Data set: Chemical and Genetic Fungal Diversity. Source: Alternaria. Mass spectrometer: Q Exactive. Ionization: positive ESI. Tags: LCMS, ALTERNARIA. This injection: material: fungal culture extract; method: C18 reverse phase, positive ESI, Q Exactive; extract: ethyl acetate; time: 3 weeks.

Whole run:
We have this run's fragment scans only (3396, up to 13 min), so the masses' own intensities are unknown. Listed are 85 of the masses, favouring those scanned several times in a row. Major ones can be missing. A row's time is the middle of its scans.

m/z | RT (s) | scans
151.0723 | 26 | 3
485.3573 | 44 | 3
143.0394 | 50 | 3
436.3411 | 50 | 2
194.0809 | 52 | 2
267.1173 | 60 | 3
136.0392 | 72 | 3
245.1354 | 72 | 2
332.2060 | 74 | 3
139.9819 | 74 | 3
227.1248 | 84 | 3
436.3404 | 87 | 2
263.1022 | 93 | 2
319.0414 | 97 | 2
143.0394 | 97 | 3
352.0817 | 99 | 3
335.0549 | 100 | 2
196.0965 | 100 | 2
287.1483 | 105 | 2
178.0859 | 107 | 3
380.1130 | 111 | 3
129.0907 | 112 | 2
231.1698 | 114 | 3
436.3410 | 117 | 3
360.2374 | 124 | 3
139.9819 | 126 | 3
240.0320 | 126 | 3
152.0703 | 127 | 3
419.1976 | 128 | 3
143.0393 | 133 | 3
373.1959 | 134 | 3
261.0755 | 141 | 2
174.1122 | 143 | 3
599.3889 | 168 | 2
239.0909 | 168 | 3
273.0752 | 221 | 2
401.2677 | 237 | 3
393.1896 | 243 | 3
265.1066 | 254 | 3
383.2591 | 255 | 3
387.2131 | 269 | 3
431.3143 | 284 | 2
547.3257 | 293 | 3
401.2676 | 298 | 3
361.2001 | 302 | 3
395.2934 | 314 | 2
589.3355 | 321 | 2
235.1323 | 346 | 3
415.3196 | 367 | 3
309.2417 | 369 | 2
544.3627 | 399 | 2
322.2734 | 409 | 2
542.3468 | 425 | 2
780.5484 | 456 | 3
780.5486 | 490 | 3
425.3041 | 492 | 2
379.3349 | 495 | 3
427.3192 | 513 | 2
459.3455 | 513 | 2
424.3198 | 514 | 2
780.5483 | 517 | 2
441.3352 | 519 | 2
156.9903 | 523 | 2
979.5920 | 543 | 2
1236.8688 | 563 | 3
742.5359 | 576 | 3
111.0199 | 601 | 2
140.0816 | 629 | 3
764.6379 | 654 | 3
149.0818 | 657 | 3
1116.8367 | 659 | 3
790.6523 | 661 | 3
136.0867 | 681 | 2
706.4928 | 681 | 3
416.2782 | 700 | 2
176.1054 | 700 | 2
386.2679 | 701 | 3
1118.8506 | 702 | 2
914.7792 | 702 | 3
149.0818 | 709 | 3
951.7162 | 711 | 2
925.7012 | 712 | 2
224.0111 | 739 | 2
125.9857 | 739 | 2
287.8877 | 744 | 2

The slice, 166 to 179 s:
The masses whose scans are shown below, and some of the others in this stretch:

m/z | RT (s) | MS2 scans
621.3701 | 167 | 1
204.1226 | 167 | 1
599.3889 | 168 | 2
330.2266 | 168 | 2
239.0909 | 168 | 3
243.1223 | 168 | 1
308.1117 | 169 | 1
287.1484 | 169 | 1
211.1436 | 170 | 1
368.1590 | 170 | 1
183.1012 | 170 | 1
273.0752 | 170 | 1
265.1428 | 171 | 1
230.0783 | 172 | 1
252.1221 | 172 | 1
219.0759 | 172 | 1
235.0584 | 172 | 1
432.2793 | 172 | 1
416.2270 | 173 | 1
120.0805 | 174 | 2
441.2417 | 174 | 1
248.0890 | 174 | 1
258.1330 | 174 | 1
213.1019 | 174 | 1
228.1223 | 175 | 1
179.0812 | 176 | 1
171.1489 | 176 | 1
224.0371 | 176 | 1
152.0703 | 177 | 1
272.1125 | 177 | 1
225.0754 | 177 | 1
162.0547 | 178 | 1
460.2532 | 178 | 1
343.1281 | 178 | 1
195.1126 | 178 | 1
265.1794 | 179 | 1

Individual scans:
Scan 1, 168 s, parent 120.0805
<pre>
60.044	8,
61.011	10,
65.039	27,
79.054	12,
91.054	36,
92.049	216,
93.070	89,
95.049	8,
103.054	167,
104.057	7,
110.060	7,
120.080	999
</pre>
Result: Assigned ions: 103.054 C8H7+, 93.070 C7H9+, 92.049 C6H6N+. Composition C8H10N+; not identified further. (p = 1.00)

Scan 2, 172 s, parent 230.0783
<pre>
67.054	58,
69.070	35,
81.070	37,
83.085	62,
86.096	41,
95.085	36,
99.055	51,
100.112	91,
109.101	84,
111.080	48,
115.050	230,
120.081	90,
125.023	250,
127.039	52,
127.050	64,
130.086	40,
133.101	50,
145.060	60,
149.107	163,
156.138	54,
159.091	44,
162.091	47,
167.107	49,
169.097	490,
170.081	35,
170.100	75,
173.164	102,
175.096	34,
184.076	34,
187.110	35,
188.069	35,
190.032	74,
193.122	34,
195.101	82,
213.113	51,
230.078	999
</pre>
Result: Composition C11H13NNaO3+; not identified further. This ion alone may not settle the call.

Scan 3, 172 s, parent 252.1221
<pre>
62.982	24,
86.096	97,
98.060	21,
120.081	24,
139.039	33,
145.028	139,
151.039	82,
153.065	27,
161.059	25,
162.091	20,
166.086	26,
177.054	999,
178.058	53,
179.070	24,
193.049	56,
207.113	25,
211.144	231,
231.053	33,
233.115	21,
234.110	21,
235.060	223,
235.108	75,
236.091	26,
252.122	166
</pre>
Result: Peaks explained: 177.054 C10H9O3+, 151.039 C8H7O3+, 86.096 C5H12N+. Composition C13H18NO4+; not identified further. (p = 0.97) Class: Cinnamic acids and derivatives.

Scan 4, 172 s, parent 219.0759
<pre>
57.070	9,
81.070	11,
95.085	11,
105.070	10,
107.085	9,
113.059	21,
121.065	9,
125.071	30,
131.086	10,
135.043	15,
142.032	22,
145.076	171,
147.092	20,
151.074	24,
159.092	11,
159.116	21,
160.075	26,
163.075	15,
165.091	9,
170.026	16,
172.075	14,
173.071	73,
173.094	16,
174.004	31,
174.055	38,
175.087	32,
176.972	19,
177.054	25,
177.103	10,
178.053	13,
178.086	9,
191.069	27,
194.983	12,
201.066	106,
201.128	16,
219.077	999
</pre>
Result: Peaks explained: 201.066 C11H9N2O2+, 173.071 C10H9N2O+, 145.076 C9H9N2+. Likely formula C11H10N2O3 ([M+H]+, ion C11H11N2O3+). (p = 0.76)

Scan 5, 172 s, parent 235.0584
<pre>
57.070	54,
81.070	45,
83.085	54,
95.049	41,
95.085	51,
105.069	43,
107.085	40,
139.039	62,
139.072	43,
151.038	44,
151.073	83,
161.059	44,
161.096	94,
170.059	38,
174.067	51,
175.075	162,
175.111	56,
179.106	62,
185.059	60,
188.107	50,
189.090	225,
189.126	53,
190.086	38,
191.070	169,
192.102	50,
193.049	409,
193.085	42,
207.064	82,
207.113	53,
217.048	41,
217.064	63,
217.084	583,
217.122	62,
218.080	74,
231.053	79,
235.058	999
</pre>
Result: Tentative composition C12H11O5+. This scan alone may not settle the call.

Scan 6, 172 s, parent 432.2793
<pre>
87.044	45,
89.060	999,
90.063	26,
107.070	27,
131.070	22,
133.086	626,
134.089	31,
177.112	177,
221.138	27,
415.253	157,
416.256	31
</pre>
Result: Fragments: 415.253 C18H39O10+, 177.112 C8H17O4+, 89.060 C4H9O2+, 87.044 C4H7O2+. Likely Nonaethylene glycol, OCCOCCOCCOCCOCCOCCOCCOCCOCCO (C18H38O10, [M+NH4]+). (p = 0.88). Class: Organooxygen compounds.
Chance of each structure for C18H38O10 [M+NH4]+: Nonaethylene glycol, OCCOCCOCCOCCOCCOCCOCCOCCOCCO 0.88; none of these 0.12

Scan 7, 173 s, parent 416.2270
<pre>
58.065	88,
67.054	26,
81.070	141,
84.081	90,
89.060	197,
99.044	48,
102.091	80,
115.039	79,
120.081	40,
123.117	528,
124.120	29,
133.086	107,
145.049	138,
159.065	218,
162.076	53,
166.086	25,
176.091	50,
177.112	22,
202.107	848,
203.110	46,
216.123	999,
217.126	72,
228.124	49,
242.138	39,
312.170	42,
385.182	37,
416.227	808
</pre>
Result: Likely formula C20H33NO8 ([M+H]+, ion C20H34NO8+). (p = 0.96)

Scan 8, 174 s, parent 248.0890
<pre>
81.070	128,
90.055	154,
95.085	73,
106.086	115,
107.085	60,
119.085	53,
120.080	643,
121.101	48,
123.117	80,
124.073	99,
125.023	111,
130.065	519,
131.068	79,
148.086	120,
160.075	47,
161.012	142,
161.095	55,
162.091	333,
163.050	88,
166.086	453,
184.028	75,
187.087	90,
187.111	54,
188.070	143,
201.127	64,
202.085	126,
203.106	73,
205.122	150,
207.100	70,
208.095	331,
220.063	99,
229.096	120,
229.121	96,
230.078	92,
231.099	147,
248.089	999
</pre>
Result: Fragments: 166.086 C9H12NO2+, 162.091 C10H12NO+, 130.065 C9H8N+, 120.080 C8H10N+. Tentative composition C11H15NNaO4+. (p = 0.59)

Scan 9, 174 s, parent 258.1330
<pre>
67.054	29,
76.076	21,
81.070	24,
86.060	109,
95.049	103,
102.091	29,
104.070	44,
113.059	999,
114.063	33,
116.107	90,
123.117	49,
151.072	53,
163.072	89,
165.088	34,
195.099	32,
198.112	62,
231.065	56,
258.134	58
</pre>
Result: Fragments: 116.107 C6H14NO+, 113.059 C6H9O2+, 95.049 C6H7O+, 86.060 C4H8NO+. Tentative composition C12H20NO5+. (p = 0.58)

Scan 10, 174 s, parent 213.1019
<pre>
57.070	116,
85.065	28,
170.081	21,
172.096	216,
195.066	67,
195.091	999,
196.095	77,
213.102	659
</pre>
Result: Likely formula C13H12N2O ([M+H]+, ion C13H13N2O+). (p = 0.99).
Chance of each structure for C13H12N2O [M+H]+: Cordysinin C, CC(O)c1nccc2c1[nH]c1ccccc12 0.16; 2-(9H-beta-Carbolin-1-yl)ethanol, OCCc1nccc2c1[nH]c1ccccc12 0.10; none of these 0.74

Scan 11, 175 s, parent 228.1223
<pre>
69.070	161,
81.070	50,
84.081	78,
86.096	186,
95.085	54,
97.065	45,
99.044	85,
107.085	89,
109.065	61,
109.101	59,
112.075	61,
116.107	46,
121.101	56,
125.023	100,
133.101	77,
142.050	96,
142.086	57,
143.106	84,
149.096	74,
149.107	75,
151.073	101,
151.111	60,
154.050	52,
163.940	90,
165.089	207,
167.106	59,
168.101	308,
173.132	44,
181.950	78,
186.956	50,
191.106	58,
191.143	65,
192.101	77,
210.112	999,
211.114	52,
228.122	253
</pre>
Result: Peaks explained: 210.112 C11H16NO3+, 168.101 C9H14NO2+, 86.096 C5H12N+, 69.070 C5H9+. Likely formula C11H17NO4 ([M+H]+, ion C11H18NO4+). (p = 0.75)

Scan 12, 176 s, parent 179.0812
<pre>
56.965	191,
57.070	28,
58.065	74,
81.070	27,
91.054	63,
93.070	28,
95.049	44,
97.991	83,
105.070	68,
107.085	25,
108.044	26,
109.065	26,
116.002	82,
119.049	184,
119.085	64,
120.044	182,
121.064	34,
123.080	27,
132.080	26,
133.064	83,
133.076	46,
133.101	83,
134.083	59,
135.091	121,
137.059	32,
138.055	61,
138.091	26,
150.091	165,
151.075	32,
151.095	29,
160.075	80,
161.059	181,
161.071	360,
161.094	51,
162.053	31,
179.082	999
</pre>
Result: Assigned ions: 161.071 C9H9N2O+, 135.091 C8H11N2+, 120.044 C7H6NO+, 119.049 C8H7O+, 105.070 C8H9+, 58.065 C3H8N+. Composition C9H11N2O2+; not identified further. (p = 1.00)

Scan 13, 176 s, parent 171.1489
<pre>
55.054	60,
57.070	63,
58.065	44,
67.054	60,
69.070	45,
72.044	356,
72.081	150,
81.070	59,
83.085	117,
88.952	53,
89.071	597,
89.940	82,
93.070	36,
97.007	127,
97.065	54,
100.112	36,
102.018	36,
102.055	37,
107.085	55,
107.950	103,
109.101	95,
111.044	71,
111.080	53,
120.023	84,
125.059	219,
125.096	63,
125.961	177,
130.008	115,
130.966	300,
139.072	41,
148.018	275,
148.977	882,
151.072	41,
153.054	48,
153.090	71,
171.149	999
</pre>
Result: Assigned ions: 89.071 C3H9N2O+, 72.044 C3H6NO+. Tentative composition C9H19N2O+.

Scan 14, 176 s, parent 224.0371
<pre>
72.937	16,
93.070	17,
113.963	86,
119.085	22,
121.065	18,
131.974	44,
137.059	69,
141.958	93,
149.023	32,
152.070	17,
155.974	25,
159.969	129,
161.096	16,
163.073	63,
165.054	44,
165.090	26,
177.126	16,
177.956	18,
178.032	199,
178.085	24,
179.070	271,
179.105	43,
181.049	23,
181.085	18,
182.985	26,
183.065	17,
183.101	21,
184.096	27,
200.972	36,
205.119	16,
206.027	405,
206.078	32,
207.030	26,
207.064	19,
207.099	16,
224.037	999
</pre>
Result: Tentative composition C10H10NO3S+. This ion alone may not settle the call. (p = 0.66)

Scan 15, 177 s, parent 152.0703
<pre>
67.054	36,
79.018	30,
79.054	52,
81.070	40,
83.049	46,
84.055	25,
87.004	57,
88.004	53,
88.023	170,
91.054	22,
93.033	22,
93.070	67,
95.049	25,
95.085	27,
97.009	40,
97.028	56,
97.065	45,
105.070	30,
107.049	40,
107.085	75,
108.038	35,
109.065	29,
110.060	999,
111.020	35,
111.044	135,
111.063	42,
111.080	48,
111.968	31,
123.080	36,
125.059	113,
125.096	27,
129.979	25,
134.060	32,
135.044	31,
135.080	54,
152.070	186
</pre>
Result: Peaks explained: 111.044 C6H7O2+, 110.060 C6H8NO+. Likely formula C8H9NO2 ([M+H]+, ion C8H10NO2+). (p = 0.90).
Chance of each structure for C8H9NO2 [M+H]+: Acetaminophen, CC(=O)Nc1ccc(O)cc1 0.26; N-[(E)-2-(furan-3-yl)ethenyl]acetamide, CC(=O)NC=Cc1ccoc1 0.16; 3-Acetamidophenol, CC(=O)Nc1cccc(O)c1 0.09; none of these 0.49

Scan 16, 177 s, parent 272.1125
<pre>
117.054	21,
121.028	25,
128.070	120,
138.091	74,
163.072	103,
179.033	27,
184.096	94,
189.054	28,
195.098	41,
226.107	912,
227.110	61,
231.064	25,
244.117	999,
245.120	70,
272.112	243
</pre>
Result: Tentative composition C12H18NO6+. This scan alone may not settle the call. (p = 0.86)

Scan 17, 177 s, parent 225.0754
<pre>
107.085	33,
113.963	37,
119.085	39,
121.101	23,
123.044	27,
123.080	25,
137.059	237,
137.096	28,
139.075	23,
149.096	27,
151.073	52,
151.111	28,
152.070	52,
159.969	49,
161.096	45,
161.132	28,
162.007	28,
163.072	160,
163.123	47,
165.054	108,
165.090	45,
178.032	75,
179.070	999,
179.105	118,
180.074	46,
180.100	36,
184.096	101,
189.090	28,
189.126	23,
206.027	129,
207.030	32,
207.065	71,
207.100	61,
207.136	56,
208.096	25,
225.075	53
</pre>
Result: Likely formula C11H12O5 ([M+H]+, ion C11H13O5+). (p = 0.91)

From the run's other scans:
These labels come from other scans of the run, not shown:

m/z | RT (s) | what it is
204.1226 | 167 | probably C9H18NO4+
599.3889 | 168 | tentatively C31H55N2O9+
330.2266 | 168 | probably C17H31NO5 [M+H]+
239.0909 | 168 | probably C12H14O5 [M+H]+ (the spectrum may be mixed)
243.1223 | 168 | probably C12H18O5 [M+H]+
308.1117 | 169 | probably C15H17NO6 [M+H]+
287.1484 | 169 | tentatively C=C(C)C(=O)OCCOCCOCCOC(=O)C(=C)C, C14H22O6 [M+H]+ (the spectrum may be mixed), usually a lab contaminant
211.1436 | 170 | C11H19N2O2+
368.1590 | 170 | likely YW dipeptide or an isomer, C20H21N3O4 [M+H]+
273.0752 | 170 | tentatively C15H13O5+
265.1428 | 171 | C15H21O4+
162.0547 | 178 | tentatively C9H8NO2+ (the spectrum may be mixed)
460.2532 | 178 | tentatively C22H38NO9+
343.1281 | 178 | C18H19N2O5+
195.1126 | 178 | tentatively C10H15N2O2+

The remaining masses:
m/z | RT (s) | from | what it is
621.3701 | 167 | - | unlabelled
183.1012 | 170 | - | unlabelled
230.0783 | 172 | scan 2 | probably C11H13NNaO3+
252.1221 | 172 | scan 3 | C13H18NO4+
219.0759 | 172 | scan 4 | probably C11H10N2O3 [M+H]+
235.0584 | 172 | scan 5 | tentatively C12H11O5+
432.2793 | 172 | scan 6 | likely Nonaethylene glycol, C18H38O10 [M+NH4]+, usually a lab contaminant
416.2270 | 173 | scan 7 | probably C20H33NO8 [M+H]+
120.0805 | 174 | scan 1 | C8H10N+
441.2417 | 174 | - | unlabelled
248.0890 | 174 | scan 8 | tentatively C11H15NNaO4+
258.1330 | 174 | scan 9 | tentatively C12H20NO5+
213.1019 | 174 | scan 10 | probably C13H12N2O [M+H]+
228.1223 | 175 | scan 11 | probably C11H17NO4 [M+H]+
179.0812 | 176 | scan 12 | C9H11N2O2+
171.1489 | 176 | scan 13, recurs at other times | tentatively C9H19N2O+ (perhaps background, or a peak's tail)
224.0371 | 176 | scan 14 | tentatively C10H10NO3S+
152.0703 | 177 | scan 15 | probably C8H9NO2 [M+H]+
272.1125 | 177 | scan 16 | tentatively C12H18NO6+
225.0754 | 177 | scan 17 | probably C11H12O5 [M+H]+
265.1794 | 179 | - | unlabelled